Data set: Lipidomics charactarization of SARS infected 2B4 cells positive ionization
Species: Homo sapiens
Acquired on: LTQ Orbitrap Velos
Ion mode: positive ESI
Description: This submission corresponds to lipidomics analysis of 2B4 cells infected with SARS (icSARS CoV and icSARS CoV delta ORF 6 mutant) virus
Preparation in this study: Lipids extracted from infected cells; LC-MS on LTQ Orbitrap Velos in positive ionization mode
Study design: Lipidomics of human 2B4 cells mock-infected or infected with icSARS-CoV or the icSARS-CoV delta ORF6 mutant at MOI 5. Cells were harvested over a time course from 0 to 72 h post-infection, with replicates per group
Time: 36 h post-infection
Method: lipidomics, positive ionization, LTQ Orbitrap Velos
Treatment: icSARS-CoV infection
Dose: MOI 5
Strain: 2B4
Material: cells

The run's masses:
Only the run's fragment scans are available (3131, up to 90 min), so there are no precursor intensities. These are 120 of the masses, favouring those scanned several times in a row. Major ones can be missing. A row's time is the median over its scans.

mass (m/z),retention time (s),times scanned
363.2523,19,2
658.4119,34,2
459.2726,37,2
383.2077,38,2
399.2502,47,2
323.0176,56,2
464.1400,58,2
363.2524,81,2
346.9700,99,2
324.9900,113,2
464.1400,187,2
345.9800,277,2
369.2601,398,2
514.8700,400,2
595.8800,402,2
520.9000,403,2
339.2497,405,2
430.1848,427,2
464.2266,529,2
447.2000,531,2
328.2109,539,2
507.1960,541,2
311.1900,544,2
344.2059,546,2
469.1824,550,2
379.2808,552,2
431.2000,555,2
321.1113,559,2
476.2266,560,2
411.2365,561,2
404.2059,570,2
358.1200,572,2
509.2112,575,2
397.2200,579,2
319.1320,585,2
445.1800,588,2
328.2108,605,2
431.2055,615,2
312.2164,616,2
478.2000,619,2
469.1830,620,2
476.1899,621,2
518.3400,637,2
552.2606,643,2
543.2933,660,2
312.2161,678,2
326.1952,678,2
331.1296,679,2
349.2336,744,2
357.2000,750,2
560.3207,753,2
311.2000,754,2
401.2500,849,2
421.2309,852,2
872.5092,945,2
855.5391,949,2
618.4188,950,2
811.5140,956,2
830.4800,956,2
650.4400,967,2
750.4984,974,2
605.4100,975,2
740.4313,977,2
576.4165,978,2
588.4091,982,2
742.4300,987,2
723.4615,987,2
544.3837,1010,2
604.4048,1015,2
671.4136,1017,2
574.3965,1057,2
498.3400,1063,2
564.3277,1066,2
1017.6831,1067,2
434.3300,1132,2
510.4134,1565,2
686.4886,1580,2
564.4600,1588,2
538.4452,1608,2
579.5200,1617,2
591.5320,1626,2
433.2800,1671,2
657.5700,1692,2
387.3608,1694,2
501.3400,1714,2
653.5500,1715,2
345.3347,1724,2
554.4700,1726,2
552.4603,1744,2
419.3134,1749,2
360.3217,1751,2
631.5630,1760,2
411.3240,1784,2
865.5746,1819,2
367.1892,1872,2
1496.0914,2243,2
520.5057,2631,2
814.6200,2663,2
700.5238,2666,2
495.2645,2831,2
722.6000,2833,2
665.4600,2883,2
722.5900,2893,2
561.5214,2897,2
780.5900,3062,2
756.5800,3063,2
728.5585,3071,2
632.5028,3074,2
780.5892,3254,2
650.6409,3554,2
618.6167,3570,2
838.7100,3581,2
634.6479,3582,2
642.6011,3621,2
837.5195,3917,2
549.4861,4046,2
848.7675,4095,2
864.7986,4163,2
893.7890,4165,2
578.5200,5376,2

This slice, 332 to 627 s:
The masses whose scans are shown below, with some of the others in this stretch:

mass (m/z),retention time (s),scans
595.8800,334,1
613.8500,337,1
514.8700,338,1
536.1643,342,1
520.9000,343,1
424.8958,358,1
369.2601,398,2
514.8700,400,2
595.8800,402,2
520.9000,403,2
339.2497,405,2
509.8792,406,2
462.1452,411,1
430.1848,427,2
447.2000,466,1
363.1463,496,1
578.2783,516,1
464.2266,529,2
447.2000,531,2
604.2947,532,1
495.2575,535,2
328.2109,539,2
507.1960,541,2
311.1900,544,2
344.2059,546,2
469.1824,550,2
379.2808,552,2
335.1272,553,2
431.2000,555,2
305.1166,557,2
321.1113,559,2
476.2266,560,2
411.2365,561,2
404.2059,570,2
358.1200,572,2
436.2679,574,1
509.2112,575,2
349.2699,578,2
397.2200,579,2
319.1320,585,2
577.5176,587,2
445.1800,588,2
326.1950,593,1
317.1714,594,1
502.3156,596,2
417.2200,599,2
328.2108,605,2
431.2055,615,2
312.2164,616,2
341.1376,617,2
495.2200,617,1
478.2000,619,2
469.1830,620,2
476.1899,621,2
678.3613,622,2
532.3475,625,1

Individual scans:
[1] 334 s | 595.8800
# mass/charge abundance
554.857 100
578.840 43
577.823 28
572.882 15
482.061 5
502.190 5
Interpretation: Reads as inorganic or metal-containing ion. This scan alone may not settle the call.

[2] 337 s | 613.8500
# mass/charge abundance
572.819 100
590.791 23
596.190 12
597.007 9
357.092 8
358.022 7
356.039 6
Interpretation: Reads as inorganic or metal-containing ion. This scan alone may not settle the call.

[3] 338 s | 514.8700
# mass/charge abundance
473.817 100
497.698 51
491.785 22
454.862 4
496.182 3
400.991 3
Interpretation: Reads as inorganic or metal-containing ion.

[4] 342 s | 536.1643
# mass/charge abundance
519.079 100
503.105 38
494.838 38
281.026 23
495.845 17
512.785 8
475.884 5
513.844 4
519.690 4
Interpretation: Reads as siloxane background ion. This scan alone may not settle the call.

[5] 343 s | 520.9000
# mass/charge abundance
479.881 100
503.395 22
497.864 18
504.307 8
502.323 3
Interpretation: Reads as inorganic or metal-containing ion. This scan alone may not settle the call.

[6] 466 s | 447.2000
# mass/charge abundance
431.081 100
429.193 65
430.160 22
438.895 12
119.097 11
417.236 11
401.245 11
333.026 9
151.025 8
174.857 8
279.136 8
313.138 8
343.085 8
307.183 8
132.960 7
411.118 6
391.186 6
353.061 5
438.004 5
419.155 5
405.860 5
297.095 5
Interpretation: Ion formula probably C24H31O8+. Much of the strong signal is not assigned to this ion.

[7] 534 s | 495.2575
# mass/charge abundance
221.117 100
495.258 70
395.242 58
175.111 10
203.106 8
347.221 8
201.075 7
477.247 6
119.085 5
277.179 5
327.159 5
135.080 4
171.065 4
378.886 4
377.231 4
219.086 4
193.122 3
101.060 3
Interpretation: Precursor ion composition C26H39O9+; no structure assigned.
Assigned peaks: 495.258 C26H39O9+ precursor | 477.247 C26H37O8+ | 395.242 C22H35O6+ | 377.231 C22H33O5+ | 347.221 C21H31O4+ | 277.179 C17H25O3+ | 221.117 C13H17O3+ | 203.106 C13H15O2+ | 201.075 C9H13O5+ | 175.111 C12H15O+ | 171.065 C8H11O4+ | 135.080 C9H11O+ | 119.085 C9H11+

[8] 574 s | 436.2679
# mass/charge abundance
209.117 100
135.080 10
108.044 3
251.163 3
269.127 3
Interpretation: Ion C24H38NO6+, likely [M+NH4]+ of C24H34O6; structure open. Likely class: Benzene and substituted derivatives.
Possible structures for C24H34O6 [M+NH4]+ (probability): 0.49 CC(C)OCC(O)COc1ccc(C(C)(C)c2ccc(OCC(O)CO)cc2)cc1 | 0.51 something else
Assigned peaks: 209.117 C12H17O3+ | 135.080 C9H11O+

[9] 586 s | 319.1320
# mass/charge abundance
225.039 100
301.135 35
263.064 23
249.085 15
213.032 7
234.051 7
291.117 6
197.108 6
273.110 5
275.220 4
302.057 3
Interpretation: Ion formula probably C21H19O3+. This scan alone may not settle the call. Much of the strong signal is not assigned to this ion.

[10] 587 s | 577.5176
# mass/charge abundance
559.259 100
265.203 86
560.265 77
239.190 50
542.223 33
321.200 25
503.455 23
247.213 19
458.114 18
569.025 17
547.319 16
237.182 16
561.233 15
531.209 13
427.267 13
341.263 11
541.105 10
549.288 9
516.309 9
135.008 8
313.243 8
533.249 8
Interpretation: The ion is C37H69O4+. This scan alone may not settle the call. Much of the strong signal is not assigned to this ion.

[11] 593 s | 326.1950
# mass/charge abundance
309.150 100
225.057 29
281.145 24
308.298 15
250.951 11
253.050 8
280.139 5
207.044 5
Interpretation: The ion is C17H28NO5+. This scan alone may not settle the call. Much of the strong signal is not assigned to this ion.

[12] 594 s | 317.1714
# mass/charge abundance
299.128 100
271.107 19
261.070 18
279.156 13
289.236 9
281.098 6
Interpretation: Ion formula probably C17H26NaO4+. Much of the strong signal is not assigned to this ion.

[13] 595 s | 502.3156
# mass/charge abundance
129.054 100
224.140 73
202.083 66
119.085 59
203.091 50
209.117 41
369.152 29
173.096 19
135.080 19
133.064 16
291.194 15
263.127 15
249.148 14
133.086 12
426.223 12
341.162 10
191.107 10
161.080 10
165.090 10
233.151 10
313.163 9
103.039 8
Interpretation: Ion formula probably C29H44NO6+.
Assigned peaks: 341.162 C20H23NO4+• | 313.163 C16H25O6+ | 291.194 C18H27O3+ | 263.127 C15H19O4+ | 249.148 C15H21O3+ | 224.140 C13H20O3+• | 209.117 C12H17O3+ | 203.091 C9H15O5+ | 191.107 C12H15O2+ | 173.096 C12H13O+ | 165.090 C10H13O2+ | 161.080 C7H13O4+ | 135.080 C9H11O+ | 133.064 C9H9O+ | 129.054 C6H9O3+ | 119.085 C9H11+ | 103.039 C4H7O3+

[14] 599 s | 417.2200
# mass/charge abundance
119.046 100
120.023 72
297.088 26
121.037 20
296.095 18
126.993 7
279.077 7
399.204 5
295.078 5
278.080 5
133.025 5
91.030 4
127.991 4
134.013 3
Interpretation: Ion formula probably C23H33N2O3S+. This scan alone may not settle the call.
Assigned peaks: 119.046 C3H7N2O3+

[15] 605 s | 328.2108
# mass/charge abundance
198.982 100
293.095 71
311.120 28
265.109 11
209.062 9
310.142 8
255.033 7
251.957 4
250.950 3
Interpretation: The ion is C17H30NO5+. This scan alone may not settle the call. Much of the strong signal is not assigned to this ion.

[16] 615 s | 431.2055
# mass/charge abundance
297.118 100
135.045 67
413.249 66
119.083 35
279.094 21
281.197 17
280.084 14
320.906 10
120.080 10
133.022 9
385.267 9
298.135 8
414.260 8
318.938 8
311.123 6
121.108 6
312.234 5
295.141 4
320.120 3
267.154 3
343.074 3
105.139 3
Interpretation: The ion is C24H31O7+. This scan alone may not settle the call. Much of the strong signal is not assigned to this ion.

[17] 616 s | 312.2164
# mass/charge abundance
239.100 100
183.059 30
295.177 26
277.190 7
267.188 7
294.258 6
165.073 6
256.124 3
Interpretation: The ion is C17H30NO4+. This scan alone may not settle the call. Much of the strong signal is not assigned to this ion.

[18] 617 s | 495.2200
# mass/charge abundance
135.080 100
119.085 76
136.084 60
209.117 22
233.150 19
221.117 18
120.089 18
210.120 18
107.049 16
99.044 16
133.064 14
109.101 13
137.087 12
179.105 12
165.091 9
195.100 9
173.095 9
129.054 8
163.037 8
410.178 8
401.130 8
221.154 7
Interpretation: By mass alone: 165.091 C10H13O2+, 135.080 C9H11O+, 119.085 C9H11+, 109.101 C8H13+, 99.044 C5H7O2+.

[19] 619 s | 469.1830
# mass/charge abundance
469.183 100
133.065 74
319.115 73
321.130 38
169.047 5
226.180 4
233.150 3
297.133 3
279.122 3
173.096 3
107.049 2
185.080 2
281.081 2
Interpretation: Ion C24H30NaO8+, likely [M+Na]+ of C24H30O8; structure open.
Assigned peaks: 469.183 C24H30NaO8+ precursor | 321.130 C15H22NaO6+ | 319.115 C15H20NaO6+ | 297.133 C15H21O6+ | 279.122 C15H19O5+ | 233.150 C13H22NaO2+ | 169.047 C6H10NaO4+ | 133.065 C9H9O+

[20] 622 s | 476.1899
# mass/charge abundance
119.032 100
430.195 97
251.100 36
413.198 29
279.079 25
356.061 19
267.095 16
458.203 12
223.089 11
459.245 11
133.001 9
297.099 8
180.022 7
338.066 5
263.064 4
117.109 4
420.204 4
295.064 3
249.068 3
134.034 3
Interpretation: Ion formula probably C24H30NO9+. This scan alone may not settle the call. Much of the strong signal is not assigned to this ion.

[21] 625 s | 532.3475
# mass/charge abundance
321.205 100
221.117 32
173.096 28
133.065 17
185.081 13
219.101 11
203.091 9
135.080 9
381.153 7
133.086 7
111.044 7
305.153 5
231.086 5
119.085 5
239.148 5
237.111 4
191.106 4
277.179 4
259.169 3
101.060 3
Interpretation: By mass alone: 135.080 C9H11O+, 133.086 C6H13O3+, 111.044 C6H7O2+.

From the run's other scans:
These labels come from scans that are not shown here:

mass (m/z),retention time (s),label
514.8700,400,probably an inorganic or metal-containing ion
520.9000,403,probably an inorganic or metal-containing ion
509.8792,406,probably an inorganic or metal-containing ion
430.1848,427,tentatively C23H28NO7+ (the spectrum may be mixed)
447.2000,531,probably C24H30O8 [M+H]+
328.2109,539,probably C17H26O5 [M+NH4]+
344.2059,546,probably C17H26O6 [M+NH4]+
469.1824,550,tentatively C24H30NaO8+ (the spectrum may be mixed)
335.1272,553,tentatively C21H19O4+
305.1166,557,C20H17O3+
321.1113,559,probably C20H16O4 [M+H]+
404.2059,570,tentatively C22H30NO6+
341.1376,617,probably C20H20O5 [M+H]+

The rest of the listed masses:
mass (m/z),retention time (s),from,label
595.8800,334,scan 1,probably an inorganic or metal-containing ion
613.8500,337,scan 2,probably an inorganic or metal-containing ion
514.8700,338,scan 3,probably an inorganic or metal-containing ion
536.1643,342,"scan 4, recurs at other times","probably a siloxane background ion (perhaps background, or a peak's tail)"
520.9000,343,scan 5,probably an inorganic or metal-containing ion
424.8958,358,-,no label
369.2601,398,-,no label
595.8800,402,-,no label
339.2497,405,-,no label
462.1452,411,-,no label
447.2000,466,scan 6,tentatively C24H31O8+ (the spectrum may be mixed)
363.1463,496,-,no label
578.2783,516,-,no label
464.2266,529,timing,probably [M+NH4]+ of the molecule that gives 447.2000 (C24H30O8)
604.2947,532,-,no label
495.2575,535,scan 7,C26H39O9+
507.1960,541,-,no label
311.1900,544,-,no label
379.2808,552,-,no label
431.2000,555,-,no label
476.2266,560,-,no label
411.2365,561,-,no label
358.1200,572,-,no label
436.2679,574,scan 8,probably C24H34O6 [M+NH4]+
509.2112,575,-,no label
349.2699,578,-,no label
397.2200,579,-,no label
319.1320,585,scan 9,tentatively C21H19O3+ (the spectrum may be mixed)
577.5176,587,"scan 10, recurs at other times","probably C37H69O4+ (the spectrum may be mixed) (perhaps background, or a peak's tail)"
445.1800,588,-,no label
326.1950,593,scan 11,probably C17H28NO5+ (the spectrum may be mixed)
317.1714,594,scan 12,tentatively C17H26NaO4+ (the spectrum may be mixed)
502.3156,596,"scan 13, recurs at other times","tentatively C29H44NO6+ (perhaps background, or a peak's tail)"
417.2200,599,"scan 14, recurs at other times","tentatively C23H33N2O3S+ (perhaps background, or a peak's tail)"
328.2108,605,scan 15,probably C17H30NO5+ (the spectrum may be mixed)
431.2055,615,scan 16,probably C24H31O7+ (the spectrum may be mixed)
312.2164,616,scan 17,probably C17H30NO4+ (the spectrum may be mixed)
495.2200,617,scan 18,no label
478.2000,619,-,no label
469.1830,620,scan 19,probably C24H30O8 [M+Na]+
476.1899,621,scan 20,tentatively C24H30NO9+ (the spectrum may be mixed)
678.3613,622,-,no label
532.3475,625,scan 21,no label

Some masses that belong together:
- At 531 s, 2 masses probably come from one molecule, C24H30O8: 447.2000 [M+H]+ and 464.2266 [M+NH4]+.